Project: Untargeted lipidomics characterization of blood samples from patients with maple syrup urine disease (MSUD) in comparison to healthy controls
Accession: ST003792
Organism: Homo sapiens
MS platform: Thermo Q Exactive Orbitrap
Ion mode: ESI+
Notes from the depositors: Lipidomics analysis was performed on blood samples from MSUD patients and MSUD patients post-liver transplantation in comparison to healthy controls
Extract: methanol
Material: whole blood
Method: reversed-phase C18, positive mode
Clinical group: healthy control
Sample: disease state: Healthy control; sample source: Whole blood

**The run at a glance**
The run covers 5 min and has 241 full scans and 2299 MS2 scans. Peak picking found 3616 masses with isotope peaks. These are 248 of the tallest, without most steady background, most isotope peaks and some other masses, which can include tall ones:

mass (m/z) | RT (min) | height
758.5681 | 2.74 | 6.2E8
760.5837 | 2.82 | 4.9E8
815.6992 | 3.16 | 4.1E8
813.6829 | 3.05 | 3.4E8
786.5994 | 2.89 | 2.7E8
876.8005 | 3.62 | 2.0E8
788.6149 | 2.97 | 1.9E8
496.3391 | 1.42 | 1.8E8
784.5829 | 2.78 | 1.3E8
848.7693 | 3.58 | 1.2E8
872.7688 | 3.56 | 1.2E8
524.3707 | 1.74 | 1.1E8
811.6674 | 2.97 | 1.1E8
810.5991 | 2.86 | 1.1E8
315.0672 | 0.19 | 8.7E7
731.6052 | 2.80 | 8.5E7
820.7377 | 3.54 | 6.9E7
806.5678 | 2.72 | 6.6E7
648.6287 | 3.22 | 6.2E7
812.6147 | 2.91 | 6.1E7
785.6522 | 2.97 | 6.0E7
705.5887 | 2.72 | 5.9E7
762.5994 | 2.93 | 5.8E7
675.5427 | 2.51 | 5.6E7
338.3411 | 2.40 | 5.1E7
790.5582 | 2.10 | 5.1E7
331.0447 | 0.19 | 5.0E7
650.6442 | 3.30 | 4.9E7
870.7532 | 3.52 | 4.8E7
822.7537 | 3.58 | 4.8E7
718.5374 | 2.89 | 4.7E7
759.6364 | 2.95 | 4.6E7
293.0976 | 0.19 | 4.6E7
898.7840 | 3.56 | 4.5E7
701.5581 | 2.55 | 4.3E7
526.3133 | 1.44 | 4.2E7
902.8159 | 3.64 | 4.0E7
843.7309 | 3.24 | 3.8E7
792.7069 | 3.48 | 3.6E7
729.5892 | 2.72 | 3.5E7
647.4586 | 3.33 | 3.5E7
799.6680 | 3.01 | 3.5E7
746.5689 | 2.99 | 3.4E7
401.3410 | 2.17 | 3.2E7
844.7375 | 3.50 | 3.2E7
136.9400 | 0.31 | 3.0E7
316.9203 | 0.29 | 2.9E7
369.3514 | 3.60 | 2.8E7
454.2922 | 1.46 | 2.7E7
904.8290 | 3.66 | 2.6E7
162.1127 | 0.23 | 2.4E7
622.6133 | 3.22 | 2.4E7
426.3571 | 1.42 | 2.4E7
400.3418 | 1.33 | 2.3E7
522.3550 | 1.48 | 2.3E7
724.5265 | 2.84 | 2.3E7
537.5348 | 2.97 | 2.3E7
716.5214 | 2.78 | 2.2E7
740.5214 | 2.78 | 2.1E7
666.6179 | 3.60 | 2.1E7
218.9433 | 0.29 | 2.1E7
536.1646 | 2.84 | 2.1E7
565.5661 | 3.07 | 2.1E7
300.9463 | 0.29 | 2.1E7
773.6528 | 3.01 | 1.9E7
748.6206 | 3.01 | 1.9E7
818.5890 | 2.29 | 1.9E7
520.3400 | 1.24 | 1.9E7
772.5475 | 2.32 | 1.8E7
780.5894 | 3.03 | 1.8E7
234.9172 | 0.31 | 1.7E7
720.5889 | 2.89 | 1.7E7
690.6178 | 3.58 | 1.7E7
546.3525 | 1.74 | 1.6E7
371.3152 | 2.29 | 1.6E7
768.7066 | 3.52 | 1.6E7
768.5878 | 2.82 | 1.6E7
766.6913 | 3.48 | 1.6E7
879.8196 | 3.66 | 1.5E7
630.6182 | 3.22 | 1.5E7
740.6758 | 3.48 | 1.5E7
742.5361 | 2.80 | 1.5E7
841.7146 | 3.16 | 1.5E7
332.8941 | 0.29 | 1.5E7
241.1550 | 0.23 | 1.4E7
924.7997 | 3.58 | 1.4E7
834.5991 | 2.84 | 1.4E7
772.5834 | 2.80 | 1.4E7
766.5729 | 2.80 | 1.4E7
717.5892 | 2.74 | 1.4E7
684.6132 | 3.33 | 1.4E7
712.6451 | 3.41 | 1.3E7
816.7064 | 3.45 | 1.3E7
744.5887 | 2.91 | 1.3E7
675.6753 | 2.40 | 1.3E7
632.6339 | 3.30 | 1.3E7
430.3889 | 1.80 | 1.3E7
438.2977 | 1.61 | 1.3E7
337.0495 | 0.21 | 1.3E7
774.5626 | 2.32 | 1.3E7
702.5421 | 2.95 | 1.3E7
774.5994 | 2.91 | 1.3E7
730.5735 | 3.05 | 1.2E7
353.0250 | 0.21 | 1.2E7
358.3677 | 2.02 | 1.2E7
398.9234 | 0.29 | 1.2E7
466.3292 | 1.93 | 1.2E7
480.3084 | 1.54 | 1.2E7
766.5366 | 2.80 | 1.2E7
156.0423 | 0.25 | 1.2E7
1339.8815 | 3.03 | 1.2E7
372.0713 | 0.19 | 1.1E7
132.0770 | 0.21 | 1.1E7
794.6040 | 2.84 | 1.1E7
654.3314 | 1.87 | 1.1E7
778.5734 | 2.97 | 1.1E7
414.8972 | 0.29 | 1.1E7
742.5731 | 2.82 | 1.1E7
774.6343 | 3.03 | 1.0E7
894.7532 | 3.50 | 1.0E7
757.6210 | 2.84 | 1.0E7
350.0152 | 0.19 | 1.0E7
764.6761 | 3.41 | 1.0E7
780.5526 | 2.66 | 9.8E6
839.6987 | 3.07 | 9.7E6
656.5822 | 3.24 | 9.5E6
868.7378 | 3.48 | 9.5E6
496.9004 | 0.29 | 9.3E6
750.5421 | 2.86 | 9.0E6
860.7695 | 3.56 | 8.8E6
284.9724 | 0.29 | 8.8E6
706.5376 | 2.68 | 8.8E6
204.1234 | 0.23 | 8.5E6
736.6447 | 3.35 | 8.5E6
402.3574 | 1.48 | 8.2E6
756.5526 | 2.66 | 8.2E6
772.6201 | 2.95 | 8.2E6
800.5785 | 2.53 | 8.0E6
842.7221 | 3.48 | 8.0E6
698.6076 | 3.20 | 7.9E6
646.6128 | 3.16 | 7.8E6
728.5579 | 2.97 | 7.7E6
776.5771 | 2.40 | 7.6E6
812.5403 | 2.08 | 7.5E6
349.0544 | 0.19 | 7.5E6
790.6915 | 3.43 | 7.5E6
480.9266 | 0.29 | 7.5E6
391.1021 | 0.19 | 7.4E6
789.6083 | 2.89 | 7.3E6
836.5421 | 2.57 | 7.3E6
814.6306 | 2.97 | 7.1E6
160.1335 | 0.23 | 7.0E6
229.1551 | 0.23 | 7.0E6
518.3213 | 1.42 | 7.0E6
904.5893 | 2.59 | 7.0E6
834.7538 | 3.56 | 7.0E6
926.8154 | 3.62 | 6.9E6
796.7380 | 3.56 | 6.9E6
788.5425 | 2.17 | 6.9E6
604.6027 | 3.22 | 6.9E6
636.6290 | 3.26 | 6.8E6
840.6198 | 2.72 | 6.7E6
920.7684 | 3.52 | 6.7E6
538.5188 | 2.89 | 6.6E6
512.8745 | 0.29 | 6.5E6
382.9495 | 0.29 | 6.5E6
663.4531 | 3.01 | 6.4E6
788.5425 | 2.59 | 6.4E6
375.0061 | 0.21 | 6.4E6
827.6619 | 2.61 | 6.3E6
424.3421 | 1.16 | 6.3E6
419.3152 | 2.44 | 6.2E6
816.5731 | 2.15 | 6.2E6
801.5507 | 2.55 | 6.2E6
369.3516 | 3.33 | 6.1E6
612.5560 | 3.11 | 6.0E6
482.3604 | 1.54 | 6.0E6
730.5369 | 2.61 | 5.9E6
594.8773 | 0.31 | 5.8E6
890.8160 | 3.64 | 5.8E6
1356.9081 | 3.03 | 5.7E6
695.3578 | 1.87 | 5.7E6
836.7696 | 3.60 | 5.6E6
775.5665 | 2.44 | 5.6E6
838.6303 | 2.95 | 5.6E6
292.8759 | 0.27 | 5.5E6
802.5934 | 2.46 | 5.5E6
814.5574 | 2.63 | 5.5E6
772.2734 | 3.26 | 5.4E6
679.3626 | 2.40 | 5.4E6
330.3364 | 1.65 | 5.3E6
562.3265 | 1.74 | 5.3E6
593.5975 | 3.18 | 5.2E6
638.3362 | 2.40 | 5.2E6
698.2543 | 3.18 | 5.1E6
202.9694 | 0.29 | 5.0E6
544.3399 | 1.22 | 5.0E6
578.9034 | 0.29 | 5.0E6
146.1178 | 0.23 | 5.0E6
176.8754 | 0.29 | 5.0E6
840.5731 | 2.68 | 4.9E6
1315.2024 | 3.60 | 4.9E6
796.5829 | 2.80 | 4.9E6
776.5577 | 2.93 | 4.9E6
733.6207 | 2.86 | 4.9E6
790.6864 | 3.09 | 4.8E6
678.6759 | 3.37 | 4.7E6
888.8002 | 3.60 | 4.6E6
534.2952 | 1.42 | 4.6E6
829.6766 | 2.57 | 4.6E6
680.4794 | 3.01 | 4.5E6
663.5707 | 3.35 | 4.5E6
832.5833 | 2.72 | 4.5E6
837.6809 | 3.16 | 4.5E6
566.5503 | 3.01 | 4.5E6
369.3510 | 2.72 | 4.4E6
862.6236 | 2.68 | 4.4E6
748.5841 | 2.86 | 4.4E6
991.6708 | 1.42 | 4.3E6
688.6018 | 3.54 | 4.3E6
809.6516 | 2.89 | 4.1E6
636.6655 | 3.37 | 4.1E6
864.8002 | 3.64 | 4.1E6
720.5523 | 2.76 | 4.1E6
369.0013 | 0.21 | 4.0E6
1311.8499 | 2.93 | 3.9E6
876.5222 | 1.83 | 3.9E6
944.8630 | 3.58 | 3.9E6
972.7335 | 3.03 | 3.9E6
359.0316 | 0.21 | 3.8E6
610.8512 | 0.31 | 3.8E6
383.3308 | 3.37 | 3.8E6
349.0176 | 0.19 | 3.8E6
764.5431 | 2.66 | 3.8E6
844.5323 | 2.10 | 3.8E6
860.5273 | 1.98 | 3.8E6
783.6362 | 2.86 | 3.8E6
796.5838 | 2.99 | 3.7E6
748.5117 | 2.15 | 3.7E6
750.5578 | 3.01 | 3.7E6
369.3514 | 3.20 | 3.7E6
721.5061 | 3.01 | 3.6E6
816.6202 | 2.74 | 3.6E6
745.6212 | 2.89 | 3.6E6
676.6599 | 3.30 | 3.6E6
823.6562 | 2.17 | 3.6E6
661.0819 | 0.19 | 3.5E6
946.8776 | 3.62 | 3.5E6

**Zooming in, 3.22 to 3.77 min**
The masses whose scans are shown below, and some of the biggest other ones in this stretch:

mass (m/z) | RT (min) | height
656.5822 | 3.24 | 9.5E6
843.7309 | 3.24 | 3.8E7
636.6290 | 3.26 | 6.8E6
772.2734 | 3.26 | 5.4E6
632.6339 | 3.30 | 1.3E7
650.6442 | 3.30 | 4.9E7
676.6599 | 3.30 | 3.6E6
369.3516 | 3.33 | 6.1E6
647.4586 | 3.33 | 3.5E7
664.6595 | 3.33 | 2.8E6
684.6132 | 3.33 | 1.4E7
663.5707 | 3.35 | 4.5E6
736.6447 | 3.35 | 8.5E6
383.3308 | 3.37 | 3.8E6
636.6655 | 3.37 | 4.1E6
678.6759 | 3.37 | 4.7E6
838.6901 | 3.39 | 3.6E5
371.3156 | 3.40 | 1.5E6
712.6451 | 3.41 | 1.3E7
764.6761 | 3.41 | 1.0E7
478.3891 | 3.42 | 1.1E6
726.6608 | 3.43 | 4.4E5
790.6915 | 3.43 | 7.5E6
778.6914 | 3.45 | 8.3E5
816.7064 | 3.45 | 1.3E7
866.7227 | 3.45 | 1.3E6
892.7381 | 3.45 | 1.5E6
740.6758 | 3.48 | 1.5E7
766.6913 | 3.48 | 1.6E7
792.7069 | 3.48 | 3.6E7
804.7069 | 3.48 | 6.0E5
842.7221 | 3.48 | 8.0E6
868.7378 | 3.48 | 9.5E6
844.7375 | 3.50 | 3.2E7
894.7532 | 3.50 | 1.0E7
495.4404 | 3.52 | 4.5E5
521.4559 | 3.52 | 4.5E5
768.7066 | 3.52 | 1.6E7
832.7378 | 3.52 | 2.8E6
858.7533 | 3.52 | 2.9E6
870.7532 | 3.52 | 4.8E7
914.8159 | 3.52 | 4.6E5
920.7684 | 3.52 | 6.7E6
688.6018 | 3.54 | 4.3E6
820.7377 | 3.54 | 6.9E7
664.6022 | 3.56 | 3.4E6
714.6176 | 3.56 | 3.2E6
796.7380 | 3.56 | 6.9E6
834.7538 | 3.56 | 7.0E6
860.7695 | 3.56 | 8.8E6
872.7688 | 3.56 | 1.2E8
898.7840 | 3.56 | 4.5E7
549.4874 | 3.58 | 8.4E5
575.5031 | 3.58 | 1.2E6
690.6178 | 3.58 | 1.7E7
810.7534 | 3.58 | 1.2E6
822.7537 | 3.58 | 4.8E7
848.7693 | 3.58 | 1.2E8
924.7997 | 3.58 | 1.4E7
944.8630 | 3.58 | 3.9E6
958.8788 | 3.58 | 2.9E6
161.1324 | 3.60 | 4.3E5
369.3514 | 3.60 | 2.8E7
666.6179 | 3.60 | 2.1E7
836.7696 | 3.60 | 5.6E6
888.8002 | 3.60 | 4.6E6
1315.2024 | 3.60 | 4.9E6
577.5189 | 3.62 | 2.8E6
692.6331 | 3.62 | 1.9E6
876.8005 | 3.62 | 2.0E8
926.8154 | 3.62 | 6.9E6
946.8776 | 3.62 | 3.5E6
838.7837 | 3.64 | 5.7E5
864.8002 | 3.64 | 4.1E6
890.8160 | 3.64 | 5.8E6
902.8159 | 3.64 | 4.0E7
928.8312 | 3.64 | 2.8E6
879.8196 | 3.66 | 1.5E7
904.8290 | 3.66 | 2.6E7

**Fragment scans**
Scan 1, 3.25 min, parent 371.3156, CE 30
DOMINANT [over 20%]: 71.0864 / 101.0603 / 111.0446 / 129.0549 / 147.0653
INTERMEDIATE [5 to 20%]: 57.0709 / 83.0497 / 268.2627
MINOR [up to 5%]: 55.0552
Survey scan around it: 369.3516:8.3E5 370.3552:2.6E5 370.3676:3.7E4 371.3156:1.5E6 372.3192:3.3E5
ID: Di(2-ethylhexyl) adipate, C22H42O4, [M+H]+, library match (level 2). SMILES CCCCC(CC)COC(=O)CCCCC(=O)OCC(CC)CCCC No standard was run, so an isomer is possible. Class: Fatty Acyls.
Peaks:
m/z 147.0653 C6H11O4+
m/z 129.0549 C6H9O3+
m/z 111.0446 C6H7O2+
m/z 101.0603 C5H9O2+
m/z 83.0497 C5H7O+
m/z 71.0864 C5H11+
m/z 57.0709 C4H9+ from *CCCC
m/z 55.0552 C4H7+

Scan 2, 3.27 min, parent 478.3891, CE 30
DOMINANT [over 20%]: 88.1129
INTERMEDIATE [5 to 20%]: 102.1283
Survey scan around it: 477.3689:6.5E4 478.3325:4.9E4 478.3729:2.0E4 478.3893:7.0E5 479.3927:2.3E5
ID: Tentative composition C29H52NO4+. Class: Steroids and steroid derivatives.
Peaks:
m/z 102.1283 C6H16N+
m/z 88.1129 C5H14N+

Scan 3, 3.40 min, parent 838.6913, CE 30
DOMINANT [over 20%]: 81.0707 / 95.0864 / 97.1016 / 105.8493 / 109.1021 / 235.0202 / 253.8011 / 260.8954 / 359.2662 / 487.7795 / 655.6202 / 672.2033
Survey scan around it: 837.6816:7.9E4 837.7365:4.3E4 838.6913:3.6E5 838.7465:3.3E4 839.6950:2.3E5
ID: Tentative composition C53H92NO6+.
Peaks:
m/z 655.6202 C48H79+ (C5H13NO6 lost)
m/z 109.1021 C8H13+
m/z 97.1016 C7H13+
m/z 95.0864 C7H11+
m/z 81.0707 C6H9+

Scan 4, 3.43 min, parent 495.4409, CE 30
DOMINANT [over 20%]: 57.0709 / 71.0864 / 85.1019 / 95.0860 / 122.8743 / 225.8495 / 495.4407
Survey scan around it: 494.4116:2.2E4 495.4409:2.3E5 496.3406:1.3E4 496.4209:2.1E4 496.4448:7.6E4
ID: Tentative composition C31H59O4+.
Peaks:
m/z 495.4407 precursor
m/z 95.0860 C7H11+
m/z 85.1019 C6H13+
m/z 71.0864 C5H11+
m/z 57.0709 C4H9+

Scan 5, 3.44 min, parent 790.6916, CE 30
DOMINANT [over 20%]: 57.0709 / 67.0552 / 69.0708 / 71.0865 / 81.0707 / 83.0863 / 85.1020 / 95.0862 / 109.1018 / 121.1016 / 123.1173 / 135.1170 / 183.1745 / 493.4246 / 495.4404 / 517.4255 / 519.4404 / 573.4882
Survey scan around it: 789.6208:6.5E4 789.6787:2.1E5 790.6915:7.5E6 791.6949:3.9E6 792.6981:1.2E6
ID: [M+NH4]+ of TG 46:3, C49H88O6 (rule-based lipid annotation).
Peaks:
m/z 573.4882 C37H65O4+
m/z 517.4255 C33H57O4+
m/z 183.1745 C12H23O+
m/z 135.1170 C10H15+
m/z 123.1173 C9H15+
m/z 121.1016 C9H13+
m/z 109.1018 C8H13+
m/z 95.0862 C7H11+
m/z 85.1020 C6H13+
m/z 83.0863 C6H11+
m/z 81.0707 C6H9+
m/z 71.0865 C5H11+
m/z 69.0708 C5H9+
m/z 67.0552 C5H7+
m/z 57.0709 C4H9+

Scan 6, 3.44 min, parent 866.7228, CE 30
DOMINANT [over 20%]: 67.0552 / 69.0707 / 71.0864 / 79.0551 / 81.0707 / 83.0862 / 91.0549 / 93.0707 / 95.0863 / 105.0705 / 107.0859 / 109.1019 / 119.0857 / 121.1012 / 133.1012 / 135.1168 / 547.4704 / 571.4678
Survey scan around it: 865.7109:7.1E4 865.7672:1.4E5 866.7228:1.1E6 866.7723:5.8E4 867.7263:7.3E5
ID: Tentative composition C55H96NO6+.
Peaks:
m/z 135.1168 C10H15+
m/z 133.1012 C10H13+
m/z 121.1012 C9H13+
m/z 119.0857 C9H11+
m/z 109.1019 C8H13+
m/z 107.0859 C8H11+
m/z 105.0705 C8H9+
m/z 95.0863 C7H11+
m/z 93.0707 C7H9+
m/z 91.0549 C7H7+
m/z 83.0862 C6H11+
m/z 81.0707 C6H9+
m/z 79.0551 C6H7+
m/z 71.0864 C5H11+
m/z 69.0707 C5H9+
m/z 67.0552 C5H7+

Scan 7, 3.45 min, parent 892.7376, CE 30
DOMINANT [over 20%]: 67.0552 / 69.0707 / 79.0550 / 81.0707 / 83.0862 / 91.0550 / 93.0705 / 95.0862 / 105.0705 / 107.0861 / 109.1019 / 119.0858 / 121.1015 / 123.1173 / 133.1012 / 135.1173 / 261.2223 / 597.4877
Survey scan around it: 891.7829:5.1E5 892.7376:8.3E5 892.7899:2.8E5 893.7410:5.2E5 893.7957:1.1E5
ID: Lipid: TG 54:8 (C57H94O6, [M+NH4]+).
Peaks:
m/z 261.2223 C18H29O+
m/z 135.1173 C10H15+
m/z 133.1012 C10H13+
m/z 123.1173 C9H15+
m/z 121.1015 C9H13+
m/z 119.0858 C9H11+
m/z 109.1019 C8H13+
m/z 107.0861 C8H11+
m/z 105.0705 C8H9+
m/z 95.0862 C7H11+
m/z 93.0705 C7H9+
m/z 91.0550 C7H7+
m/z 83.0862 C6H11+
m/z 81.0707 C6H9+
m/z 79.0550 C6H7+
m/z 69.0707 C5H9+
m/z 67.0552 C5H7+

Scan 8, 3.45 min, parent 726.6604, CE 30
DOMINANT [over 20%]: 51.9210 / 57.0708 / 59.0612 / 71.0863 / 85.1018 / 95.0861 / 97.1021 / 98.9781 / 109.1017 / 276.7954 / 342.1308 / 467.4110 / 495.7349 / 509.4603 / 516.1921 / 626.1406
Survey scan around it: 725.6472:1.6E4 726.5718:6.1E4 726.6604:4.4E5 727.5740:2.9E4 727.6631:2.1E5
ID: Tentative composition C44H88NO6+.
Peaks:
m/z 509.4603 C32H61O4+
m/z 467.4110 C29H55O4+
m/z 109.1017 C8H13+
m/z 97.1021 C7H13+
m/z 95.0861 C7H11+
m/z 85.1018 C6H13+
m/z 71.0863 C5H11+
m/z 57.0708 C4H9+

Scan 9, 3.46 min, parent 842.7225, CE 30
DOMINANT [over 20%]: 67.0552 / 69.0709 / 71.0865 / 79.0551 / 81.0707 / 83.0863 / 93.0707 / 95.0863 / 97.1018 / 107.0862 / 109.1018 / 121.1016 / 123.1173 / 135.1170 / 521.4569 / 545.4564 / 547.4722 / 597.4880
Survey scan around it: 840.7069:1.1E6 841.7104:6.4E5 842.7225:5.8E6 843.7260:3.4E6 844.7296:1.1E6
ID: Lipid: TG 50:5 (C53H92O6, [M+NH4]+).
Peaks:
m/z 521.4569 C33H61O4+
m/z 135.1170 C10H15+
m/z 123.1173 C9H15+
m/z 121.1016 C9H13+
m/z 109.1018 C8H13+
m/z 107.0862 C8H11+
m/z 97.1018 C7H13+
m/z 95.0863 C7H11+
m/z 93.0707 C7H9+
m/z 83.0863 C6H11+
m/z 81.0707 C6H9+
m/z 79.0551 C6H7+
m/z 71.0865 C5H11+
m/z 69.0709 C5H9+
m/z 67.0552 C5H7+

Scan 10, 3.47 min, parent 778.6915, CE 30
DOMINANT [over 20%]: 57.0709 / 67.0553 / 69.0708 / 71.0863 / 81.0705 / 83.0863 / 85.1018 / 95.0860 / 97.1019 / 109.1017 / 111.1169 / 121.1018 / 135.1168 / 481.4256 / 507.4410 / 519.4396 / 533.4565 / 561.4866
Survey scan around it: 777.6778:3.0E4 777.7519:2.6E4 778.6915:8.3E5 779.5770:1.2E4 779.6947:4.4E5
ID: Lipid: TG 45:2 (C48H88O6, [M+NH4]+). Sum composition; the individual chains are not resolved.
Peaks:
m/z 507.4410 C32H59O4+
m/z 481.4256 C30H57O4+
m/z 135.1168 C10H15+
m/z 121.1018 C9H13+
m/z 111.1169 C8H15+
m/z 109.1017 C8H13+
m/z 97.1019 C7H13+
m/z 95.0860 C7H11+
m/z 85.1018 C6H13+
m/z 83.0863 C6H11+
m/z 81.0705 C6H9+
m/z 71.0863 C5H11+
m/z 69.0708 C5H9+
m/z 67.0553 C5H7+
m/z 57.0709 C4H9+

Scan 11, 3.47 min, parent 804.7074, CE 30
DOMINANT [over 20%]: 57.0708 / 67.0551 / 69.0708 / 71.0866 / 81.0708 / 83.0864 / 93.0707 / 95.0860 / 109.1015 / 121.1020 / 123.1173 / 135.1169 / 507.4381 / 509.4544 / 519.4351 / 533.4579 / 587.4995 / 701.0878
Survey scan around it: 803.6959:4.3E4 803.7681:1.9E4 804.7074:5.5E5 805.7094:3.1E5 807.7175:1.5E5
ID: Ion formula C50H94NO6+; adduct and structure open. Class: Glycerolipids.
Peaks:
m/z 533.4579 C34H61O4+
m/z 135.1169 C10H15+
m/z 123.1173 C9H15+
m/z 121.1020 C9H13+
m/z 109.1015 C8H13+
m/z 95.0860 C7H11+
m/z 93.0707 C7H9+
m/z 83.0864 C6H11+
m/z 81.0708 C6H9+
m/z 71.0866 C5H11+
m/z 69.0708 C5H9+
m/z 67.0551 C5H7+
m/z 57.0708 C4H9+

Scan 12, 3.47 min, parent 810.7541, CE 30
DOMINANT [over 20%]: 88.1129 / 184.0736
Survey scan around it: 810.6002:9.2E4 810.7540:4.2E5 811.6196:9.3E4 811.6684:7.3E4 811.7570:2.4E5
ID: Ion formula C50H100NO6+; adduct and structure open.

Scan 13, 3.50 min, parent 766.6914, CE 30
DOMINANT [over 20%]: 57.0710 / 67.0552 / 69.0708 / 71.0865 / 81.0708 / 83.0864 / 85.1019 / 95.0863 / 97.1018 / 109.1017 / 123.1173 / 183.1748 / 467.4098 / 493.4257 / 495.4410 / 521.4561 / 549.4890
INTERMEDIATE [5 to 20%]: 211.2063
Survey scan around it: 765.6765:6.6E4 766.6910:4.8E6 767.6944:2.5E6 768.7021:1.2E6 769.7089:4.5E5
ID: Level 3: TG 44:1 | C47H88O6 | [M+NH4]+. Sum composition; the individual chains are not resolved.
Peaks:
m/z 549.4890 C35H65O4+
m/z 493.4257 C31H57O4+
m/z 467.4098 C29H55O4+
m/z 211.2063 C14H27O+
m/z 183.1748 C12H23O+
m/z 123.1173 C9H15+
m/z 109.1017 C8H13+
m/z 97.1018 C7H13+
m/z 95.0863 C7H11+
m/z 85.1019 C6H13+
m/z 83.0864 C6H11+
m/z 81.0708 C6H9+
m/z 71.0865 C5H11+
m/z 69.0708 C5H9+
m/z 67.0552 C5H7+
m/z 57.0710 C4H9+

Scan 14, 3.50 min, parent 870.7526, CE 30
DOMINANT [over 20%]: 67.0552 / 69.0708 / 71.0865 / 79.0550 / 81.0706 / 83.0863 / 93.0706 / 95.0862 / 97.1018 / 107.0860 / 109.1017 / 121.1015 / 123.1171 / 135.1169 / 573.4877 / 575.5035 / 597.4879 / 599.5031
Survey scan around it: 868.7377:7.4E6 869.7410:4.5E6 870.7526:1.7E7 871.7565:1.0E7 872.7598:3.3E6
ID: triacylglycerol; TG 52:5; C55H96O6; [M+NH4]+.
Peaks:
m/z 135.1169 C10H15+
m/z 123.1171 C9H15+
m/z 121.1015 C9H13+
m/z 109.1017 C8H13+
m/z 107.0860 C8H11+
m/z 97.1018 C7H13+
m/z 95.0862 C7H11+
m/z 93.0706 C7H9+
m/z 83.0863 C6H11+
m/z 81.0706 C6H9+
m/z 79.0550 C6H7+
m/z 71.0865 C5H11+
m/z 69.0708 C5H9+
m/z 67.0552 C5H7+

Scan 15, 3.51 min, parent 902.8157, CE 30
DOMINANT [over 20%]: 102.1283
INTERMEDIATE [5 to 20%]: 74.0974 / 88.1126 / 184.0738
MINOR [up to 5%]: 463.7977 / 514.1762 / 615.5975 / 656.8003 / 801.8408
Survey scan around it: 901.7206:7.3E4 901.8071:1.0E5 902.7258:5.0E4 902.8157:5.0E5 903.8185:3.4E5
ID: Ion formula C57H108NO6+; adduct and structure open. Class: Glycerolipids.

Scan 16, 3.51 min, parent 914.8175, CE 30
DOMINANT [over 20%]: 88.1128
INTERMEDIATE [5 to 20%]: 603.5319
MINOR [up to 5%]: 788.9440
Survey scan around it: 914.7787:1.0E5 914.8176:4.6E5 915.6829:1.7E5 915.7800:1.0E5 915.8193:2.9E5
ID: Tentative composition C58H108NO6+. Class: Glycerolipids.

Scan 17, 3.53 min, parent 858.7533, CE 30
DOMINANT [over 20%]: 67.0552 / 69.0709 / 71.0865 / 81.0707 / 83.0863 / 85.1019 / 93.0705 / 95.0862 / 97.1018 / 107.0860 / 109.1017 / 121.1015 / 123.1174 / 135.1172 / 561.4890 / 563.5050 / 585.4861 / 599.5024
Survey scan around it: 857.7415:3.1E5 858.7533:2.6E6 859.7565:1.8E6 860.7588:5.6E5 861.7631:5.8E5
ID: Level 3: TG 51:4 | C54H96O6 | [M+NH4]+. Only the total of carbons and double bonds is known.
Peaks:
m/z 563.5050 C36H67O4+
m/z 561.4890 C36H65O4+
m/z 135.1172 C10H15+
m/z 123.1174 C9H15+
m/z 121.1015 C9H13+
m/z 109.1017 C8H13+
m/z 107.0860 C8H11+
m/z 97.1018 C7H13+
m/z 95.0862 C7H11+
m/z 93.0705 C7H9+
m/z 85.1019 C6H13+
m/z 83.0863 C6H11+
m/z 81.0707 C6H9+
m/z 71.0865 C5H11+
m/z 69.0709 C5H9+
m/z 67.0552 C5H7+

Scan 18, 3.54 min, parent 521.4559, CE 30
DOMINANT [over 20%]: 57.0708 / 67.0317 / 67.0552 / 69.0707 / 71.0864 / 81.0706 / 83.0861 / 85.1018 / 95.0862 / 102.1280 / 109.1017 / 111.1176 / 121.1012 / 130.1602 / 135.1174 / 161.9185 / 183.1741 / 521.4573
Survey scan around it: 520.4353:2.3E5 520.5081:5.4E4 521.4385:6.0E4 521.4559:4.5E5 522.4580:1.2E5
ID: Ion C33H61O4+, likely [M+H-H2O]+ of C33H62O5; structure open. Class: Glycerolipids.
Peaks:
m/z 521.4573 precursor
m/z 135.1174 C10H15+
m/z 121.1012 C9H13+
m/z 111.1176 C8H15+
m/z 109.1017 C8H13+
m/z 95.0862 C7H11+
m/z 85.1018 C6H13+
m/z 83.0861 C6H11+
m/z 81.0706 C6H9+
m/z 71.0864 C5H11+
m/z 69.0707 C5H9+
m/z 67.0552 C5H7+
m/z 57.0708 C4H9+

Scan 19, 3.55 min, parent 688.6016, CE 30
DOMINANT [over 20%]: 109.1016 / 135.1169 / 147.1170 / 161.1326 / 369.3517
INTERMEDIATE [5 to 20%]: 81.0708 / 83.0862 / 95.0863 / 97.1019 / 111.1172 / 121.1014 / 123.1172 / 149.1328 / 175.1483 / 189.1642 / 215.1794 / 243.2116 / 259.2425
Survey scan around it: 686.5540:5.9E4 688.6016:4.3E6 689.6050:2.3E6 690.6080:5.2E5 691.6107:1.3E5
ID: Level 3: CE 20:5 | C47H74O2 | [M+NH4]+.
Peaks:
m/z 259.2425 C19H31+
m/z 243.2116 C18H27+
m/z 189.1642 C14H21+
m/z 175.1483 C13H19+
m/z 161.1326 C12H17+
m/z 149.1328 C11H17+
m/z 147.1170 C11H15+
m/z 135.1169 C10H15+
m/z 123.1172 C9H15+
m/z 121.1014 C9H13+
m/z 111.1172 C8H15+
m/z 109.1016 C8H13+
m/z 97.1019 C7H13+
m/z 95.0863 C7H11+
m/z 83.0862 C6H11+
m/z 81.0708 C6H9+

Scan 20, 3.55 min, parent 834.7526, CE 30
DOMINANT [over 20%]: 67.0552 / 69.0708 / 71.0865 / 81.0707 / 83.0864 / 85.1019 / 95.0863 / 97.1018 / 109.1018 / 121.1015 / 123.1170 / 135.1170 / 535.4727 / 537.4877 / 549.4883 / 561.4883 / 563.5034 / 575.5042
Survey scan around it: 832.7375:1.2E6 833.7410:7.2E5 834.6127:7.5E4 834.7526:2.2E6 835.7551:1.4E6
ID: triacylglycerol; TG 49:2; C52H96O6; [M+NH4]+.
Peaks:
m/z 575.5042 C37H67O4+
m/z 561.4883 C36H65O4+
m/z 549.4883 C35H65O4+
m/z 535.4727 C34H63O4+
m/z 135.1170 C10H15+
m/z 123.1170 C9H15+
m/z 121.1015 C9H13+
m/z 109.1018 C8H13+
m/z 97.1018 C7H13+
m/z 95.0863 C7H11+
m/z 85.1019 C6H13+
m/z 83.0864 C6H11+
m/z 81.0707 C6H9+
m/z 71.0865 C5H11+
m/z 69.0708 C5H9+
m/z 67.0552 C5H7+

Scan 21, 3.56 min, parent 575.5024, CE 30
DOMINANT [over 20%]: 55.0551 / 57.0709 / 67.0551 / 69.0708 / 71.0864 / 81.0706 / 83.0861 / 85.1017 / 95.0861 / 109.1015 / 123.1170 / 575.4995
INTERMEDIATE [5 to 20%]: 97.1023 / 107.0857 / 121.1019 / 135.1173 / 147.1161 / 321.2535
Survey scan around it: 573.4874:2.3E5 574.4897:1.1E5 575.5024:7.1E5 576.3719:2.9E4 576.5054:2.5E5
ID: Comes out with scan 20, which has this ion among its fragments, so it may be a piece formed before the scan. Without that clue: Ion formula C37H67O4+; adduct and structure open. Class: Glycerolipids.
Peaks:
m/z 575.4995 precursor
m/z 135.1173 C10H15+
m/z 123.1170 C9H15+
m/z 121.1019 C9H13+
m/z 109.1015 C8H13+
m/z 107.0857 C8H11+
m/z 97.1023 C7H13+
m/z 95.0861 C7H11+
m/z 85.1017 C6H13+
m/z 83.0861 C6H11+
m/z 81.0706 C6H9+
m/z 71.0864 C5H11+
m/z 69.0708 C5H9+
m/z 67.0551 C5H7+
m/z 57.0709 C4H9+
m/z 55.0551 C4H7+

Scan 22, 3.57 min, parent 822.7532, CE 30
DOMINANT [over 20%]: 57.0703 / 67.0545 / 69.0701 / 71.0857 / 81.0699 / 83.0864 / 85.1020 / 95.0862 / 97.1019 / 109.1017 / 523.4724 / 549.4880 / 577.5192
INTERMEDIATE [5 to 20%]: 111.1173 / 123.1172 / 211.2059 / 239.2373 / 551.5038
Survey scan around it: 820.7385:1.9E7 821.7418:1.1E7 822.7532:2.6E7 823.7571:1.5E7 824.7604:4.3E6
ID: [M+NH4]+ of TG 48:1, C51H96O6 (rule-based lipid annotation). Only the total of carbons and double bonds is known.
Peaks:
m/z 551.5038 C35H67O4+
m/z 523.4724 C33H63O4+
m/z 239.2373 C16H31O+
m/z 211.2059 C14H27O+
m/z 123.1172 C9H15+
m/z 111.1173 C8H15+
m/z 109.1017 C8H13+
m/z 97.1019 C7H13+
m/z 95.0862 C7H11+
m/z 85.1020 C6H13+
m/z 83.0864 C6H11+
m/z 81.0699 C6H9+
m/z 71.0857 C5H11+
m/z 69.0701 C5H9+
m/z 67.0545 C5H7+
m/z 57.0703 C4H9+

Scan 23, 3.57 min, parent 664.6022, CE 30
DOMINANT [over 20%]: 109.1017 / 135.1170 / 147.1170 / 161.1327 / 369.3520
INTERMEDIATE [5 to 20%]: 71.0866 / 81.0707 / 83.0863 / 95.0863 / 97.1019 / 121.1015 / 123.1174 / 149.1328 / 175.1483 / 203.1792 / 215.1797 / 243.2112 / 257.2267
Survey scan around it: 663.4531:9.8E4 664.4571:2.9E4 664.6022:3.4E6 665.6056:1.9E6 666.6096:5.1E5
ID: Lipid: CE 18:3 (C45H74O2, [M+NH4]+). The chain is known only by its carbons and double bonds.
Peaks:
m/z 369.3520 C27H45+
m/z 257.2267 C19H29+
m/z 243.2112 C18H27+
m/z 215.1797 C16H23+
m/z 175.1483 C13H19+
m/z 161.1327 C12H17+
m/z 149.1328 C11H17+
m/z 147.1170 C11H15+
m/z 135.1170 C10H15+
m/z 123.1174 C9H15+
m/z 121.1015 C9H13+
m/z 109.1017 C8H13+
m/z 97.1019 C7H13+
m/z 95.0863 C7H11+
m/z 83.0863 C6H11+
m/z 81.0707 C6H9+
m/z 71.0866 C5H11+

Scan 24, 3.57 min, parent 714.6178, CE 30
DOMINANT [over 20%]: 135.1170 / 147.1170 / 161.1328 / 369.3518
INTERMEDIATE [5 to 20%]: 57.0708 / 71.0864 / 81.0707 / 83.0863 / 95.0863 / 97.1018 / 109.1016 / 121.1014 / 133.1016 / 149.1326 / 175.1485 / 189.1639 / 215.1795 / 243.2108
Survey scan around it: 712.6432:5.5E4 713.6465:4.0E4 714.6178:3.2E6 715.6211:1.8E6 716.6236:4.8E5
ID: cholesteryl ester; CE 22:6; C49H76O2; [M+NH4]+.
Peaks:
m/z 369.3518 C27H45+
m/z 189.1639 C14H21+
m/z 175.1485 C13H19+
m/z 161.1328 C12H17+
m/z 149.1326 C11H17+
m/z 147.1170 C11H15+
m/z 135.1170 C10H15+
m/z 133.1016 C10H13+
m/z 121.1014 C9H13+
m/z 109.1016 C8H13+
m/z 97.1018 C7H13+
m/z 95.0863 C7H11+
m/z 83.0863 C6H11+
m/z 81.0707 C6H9+
m/z 71.0864 C5H11+
m/z 57.0708 C4H9+

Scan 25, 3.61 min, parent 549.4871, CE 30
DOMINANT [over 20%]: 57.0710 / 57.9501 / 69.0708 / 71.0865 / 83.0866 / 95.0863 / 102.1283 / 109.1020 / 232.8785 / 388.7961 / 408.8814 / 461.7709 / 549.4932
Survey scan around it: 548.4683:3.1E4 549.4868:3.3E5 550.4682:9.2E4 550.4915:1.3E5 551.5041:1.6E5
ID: Elutes with scan 20, which has this ion among its fragments, so it may be a piece broken off in the ion source. From this scan alone: Ion C35H65O4+, likely [M+H-H2O]+ of C35H66O5; structure open. Class: Glycerolipids. A better scan would help confirm this.
Peaks:
m/z 549.4932 precursor
m/z 109.1020 C8H13+
m/z 95.0863 C7H11+
m/z 83.0866 C6H11+
m/z 71.0865 C5H11+
m/z 69.0708 C5H9+
m/z 57.0710 C4H9+

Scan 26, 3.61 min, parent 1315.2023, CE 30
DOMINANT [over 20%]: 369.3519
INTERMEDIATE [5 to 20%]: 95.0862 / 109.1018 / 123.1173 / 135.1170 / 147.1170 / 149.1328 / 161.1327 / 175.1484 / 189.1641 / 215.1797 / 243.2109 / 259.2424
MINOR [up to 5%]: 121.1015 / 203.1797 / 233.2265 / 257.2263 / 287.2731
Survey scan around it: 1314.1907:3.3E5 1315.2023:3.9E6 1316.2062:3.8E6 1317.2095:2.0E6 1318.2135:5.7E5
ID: Lipid CE 18:2 (C45H76O2, [2M+NH4]+); chains and positions are not fixed. This ion alone may not settle the call.
Peaks:
m/z 369.3519 C27H45+
m/z 259.2424 C19H31+
m/z 243.2109 C18H27+
m/z 233.2265 C17H29+
m/z 215.1797 C16H23+
m/z 203.1797 C15H23+
m/z 189.1641 C14H21+
m/z 175.1484 C13H19+
m/z 161.1327 C12H17+
m/z 149.1328 C11H17+
m/z 147.1170 C11H15+
m/z 135.1170 C10H15+
m/z 123.1173 C9H15+
m/z 121.1015 C9H13+
m/z 109.1018 C8H13+
m/z 95.0862 C7H11+

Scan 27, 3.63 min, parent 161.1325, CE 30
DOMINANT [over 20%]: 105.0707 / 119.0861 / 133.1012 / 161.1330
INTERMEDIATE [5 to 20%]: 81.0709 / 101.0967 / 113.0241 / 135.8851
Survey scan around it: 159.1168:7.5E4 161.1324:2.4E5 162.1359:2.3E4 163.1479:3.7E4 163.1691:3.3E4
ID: Appears at about the same time as scan 26, whose fragments include this mass, so it may be a piece formed before the scan. From this scan alone: Ion formula C12H17+; adduct and structure open. May be an in-source fragment.
Peaks:
m/z 161.1330 precursor
m/z 133.1012 C10H13+ (C2H4 lost)
m/z 119.0861 C9H11+ (C3H6 lost)
m/z 105.0707 C8H9+ (C4H8 lost)
m/z 81.0709 C6H9+ (C6H8 lost)

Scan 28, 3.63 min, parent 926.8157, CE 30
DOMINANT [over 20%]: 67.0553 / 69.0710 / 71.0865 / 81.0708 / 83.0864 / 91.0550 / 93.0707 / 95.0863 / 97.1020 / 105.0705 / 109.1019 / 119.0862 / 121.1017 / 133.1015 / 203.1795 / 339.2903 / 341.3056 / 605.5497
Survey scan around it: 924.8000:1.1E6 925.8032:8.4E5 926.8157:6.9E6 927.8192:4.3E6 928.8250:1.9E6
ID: Ion formula C57H109NNaO6+; adduct and structure open. This ion alone may not settle the call.
Peaks:
m/z 605.5497 C37H74NaO4+
m/z 341.3056 C21H41O3+
m/z 203.1795 C15H23+
m/z 133.1015 C10H13+
m/z 121.1017 C9H13+
m/z 119.0862 C9H11+
m/z 109.1019 C8H13+
m/z 105.0705 C8H9+
m/z 97.1020 C7H13+
m/z 95.0863 C7H11+
m/z 93.0707 C7H9+
m/z 91.0550 C7H7+
m/z 83.0864 C6H11+
m/z 81.0708 C6H9+
m/z 71.0865 C5H11+
m/z 69.0710 C5H9+
m/z 67.0553 C5H7+

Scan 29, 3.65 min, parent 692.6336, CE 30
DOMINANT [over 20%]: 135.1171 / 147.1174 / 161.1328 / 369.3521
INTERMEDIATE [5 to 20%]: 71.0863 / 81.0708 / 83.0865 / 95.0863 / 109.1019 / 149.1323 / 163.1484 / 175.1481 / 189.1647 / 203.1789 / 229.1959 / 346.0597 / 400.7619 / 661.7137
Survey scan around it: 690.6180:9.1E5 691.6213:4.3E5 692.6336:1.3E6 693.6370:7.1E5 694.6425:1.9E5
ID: Lipid: CE 20:3 (C47H78O2, [M+NH4]+).
Peaks:
m/z 369.3521 C27H45+
m/z 229.1959 C17H25+
m/z 189.1647 C14H21+
m/z 175.1481 C13H19+
m/z 163.1484 C12H19+
m/z 161.1328 C12H17+
m/z 149.1323 C11H17+
m/z 147.1174 C11H15+
m/z 135.1171 C10H15+
m/z 109.1019 C8H13+
m/z 95.0863 C7H11+
m/z 83.0865 C6H11+
m/z 81.0708 C6H9+
m/z 71.0863 C5H11+

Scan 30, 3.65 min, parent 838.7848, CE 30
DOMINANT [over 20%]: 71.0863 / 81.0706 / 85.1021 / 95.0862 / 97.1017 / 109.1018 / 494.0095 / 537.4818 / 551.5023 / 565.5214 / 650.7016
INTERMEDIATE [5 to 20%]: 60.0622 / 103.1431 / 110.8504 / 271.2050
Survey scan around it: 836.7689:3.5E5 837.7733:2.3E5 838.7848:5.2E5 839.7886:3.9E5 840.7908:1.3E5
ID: triacylglycerol; TG 49:0; C52H100O6; [M+NH4]+. Sum composition; the individual chains are not resolved.
Peaks:
m/z 565.5214 C36H69O4+
m/z 109.1018 C8H13+
m/z 97.1017 C7H13+
m/z 95.0862 C7H11+
m/z 85.1021 C6H13+
m/z 81.0706 C6H9+
m/z 71.0863 C5H11+

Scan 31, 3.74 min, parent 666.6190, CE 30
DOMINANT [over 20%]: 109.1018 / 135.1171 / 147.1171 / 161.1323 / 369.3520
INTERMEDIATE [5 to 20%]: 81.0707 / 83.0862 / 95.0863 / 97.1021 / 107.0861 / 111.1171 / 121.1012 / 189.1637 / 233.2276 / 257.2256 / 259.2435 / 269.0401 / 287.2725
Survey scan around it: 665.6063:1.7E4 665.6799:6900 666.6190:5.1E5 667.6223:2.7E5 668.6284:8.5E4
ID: Comes out with scan 26, and together they fit one molecule, C45H76O2, as [2M+NH4]+ there and [M+NH4]+ here. CE 18:2, C45H76O2, [M+NH4]+; cholesteryl ester by its class-specific fragments.
Peaks:
m/z 369.3520 C27H45+
m/z 259.2435 C19H31+
m/z 233.2276 C17H29+
m/z 161.1323 C12H17+
m/z 147.1171 C11H15+
m/z 135.1171 C10H15+
m/z 121.1012 C9H13+
m/z 111.1171 C8H15+
m/z 109.1018 C8H13+
m/z 107.0861 C8H11+
m/z 97.1021 C7H13+
m/z 95.0863 C7H11+
m/z 83.0862 C6H11+
m/z 81.0707 C6H9+

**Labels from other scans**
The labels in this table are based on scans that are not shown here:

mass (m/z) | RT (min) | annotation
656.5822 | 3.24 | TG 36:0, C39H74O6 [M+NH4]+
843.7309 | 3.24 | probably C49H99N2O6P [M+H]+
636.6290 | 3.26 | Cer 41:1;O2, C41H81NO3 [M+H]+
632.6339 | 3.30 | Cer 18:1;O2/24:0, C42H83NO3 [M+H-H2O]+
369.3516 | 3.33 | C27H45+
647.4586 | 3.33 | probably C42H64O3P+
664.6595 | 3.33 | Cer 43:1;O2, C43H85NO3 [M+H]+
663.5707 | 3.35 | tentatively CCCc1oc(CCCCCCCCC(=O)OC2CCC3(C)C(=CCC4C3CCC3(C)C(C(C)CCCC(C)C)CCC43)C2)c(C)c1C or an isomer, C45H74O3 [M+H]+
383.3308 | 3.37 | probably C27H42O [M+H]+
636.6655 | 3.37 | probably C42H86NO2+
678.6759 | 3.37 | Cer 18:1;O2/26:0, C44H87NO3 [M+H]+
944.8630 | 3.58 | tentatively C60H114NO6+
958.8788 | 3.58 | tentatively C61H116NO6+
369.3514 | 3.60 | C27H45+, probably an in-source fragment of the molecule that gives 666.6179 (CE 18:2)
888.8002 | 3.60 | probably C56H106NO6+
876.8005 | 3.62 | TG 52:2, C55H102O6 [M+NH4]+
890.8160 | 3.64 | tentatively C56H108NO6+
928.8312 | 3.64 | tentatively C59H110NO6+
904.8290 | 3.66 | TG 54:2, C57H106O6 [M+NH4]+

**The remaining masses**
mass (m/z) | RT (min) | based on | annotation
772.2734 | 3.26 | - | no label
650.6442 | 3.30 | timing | probably [M+H]+ of the molecule that gives 632.6339 (Cer 18:1;O2/24:0)
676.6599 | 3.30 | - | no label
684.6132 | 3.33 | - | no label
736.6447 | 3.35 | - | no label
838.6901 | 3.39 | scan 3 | tentatively C53H92NO6+
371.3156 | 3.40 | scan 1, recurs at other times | putatively Di(2-ethylhexyl) adipate, C22H42O4 [M+H]+, usually a lab contaminant (perhaps background, or a peak's tail)
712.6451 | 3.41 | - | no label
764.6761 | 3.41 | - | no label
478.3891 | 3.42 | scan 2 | tentatively C29H52NO4+
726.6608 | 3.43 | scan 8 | tentatively C44H88NO6+
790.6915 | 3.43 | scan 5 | TG 46:3, C49H88O6 [M+NH4]+
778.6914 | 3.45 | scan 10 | TG 45:2, C48H88O6 [M+NH4]+
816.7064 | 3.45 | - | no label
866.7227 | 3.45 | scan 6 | tentatively C55H96NO6+
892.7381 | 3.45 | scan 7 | TG 54:8, C57H94O6 [M+NH4]+
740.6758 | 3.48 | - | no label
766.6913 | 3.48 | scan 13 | TG 44:1, C47H88O6 [M+NH4]+
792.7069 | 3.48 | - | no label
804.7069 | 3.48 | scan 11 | C50H94NO6+
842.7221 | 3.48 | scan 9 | TG 50:5, C53H92O6 [M+NH4]+
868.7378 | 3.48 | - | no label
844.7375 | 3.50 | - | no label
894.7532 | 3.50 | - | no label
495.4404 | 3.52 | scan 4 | tentatively C31H59O4+
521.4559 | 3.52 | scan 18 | probably C33H62O5 [M+H-H2O]+
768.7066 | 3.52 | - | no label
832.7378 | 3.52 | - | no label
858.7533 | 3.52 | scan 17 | TG 51:4, C54H96O6 [M+NH4]+
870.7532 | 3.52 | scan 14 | TG 52:5, C55H96O6 [M+NH4]+
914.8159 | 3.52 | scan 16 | tentatively C58H108NO6+
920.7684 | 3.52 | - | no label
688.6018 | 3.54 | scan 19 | CE 20:5, C47H74O2 [M+NH4]+
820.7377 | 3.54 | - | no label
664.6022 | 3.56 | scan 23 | CE 18:3, C45H74O2 [M+NH4]+
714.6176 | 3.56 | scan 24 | CE 22:6, C49H76O2 [M+NH4]+
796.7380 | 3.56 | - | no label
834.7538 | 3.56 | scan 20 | TG 49:2, C52H96O6 [M+NH4]+
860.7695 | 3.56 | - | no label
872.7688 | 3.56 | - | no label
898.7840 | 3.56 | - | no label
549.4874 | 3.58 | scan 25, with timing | C35H65O4+, probably an in-source fragment of the molecule that gives 834.7538 (TG 49:2)
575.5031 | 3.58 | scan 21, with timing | C37H67O4+, probably an in-source fragment of the molecule that gives 834.7538 (TG 49:2)
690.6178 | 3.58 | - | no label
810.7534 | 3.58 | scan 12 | C50H100NO6+
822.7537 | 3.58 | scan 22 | TG 48:1, C51H96O6 [M+NH4]+
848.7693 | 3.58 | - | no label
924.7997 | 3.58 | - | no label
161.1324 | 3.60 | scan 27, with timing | C12H17+, probably an in-source fragment of the molecule that gives 666.6179 (CE 18:2)
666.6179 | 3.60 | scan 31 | CE 18:2, C45H76O2 [M+NH4]+
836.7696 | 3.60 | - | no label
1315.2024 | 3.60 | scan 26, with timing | probably [2M+NH4]+ of the molecule that gives 666.6179 (CE 18:2)
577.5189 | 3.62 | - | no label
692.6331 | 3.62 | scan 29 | CE 20:3, C47H78O2 [M+NH4]+
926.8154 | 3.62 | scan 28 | probably C57H109NNaO6+
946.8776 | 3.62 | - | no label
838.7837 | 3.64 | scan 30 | TG 49:0, C52H100O6 [M+NH4]+
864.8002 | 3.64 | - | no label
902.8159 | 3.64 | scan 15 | C57H108NO6+
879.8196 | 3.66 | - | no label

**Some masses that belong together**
- At 3.30 min, 2 masses probably come from one molecule, Cer 18:1;O2/24:0 (C42H83NO3): 632.6339 [M+H-H2O]+ and 650.6442 [M+H]+.
- At 3.56 min, 3 masses probably come from one molecule, TG 49:2 (C52H96O6): 834.7538 [M+NH4]+, 549.4874 fragment and 575.5031 fragment.
- At 3.60 min, 4 masses probably come from one molecule, CE 18:2 (C45H76O2): 666.6179 [M+NH4]+, 1315.2024 [2M+NH4]+, 161.1324 fragment and 369.3514 fragment.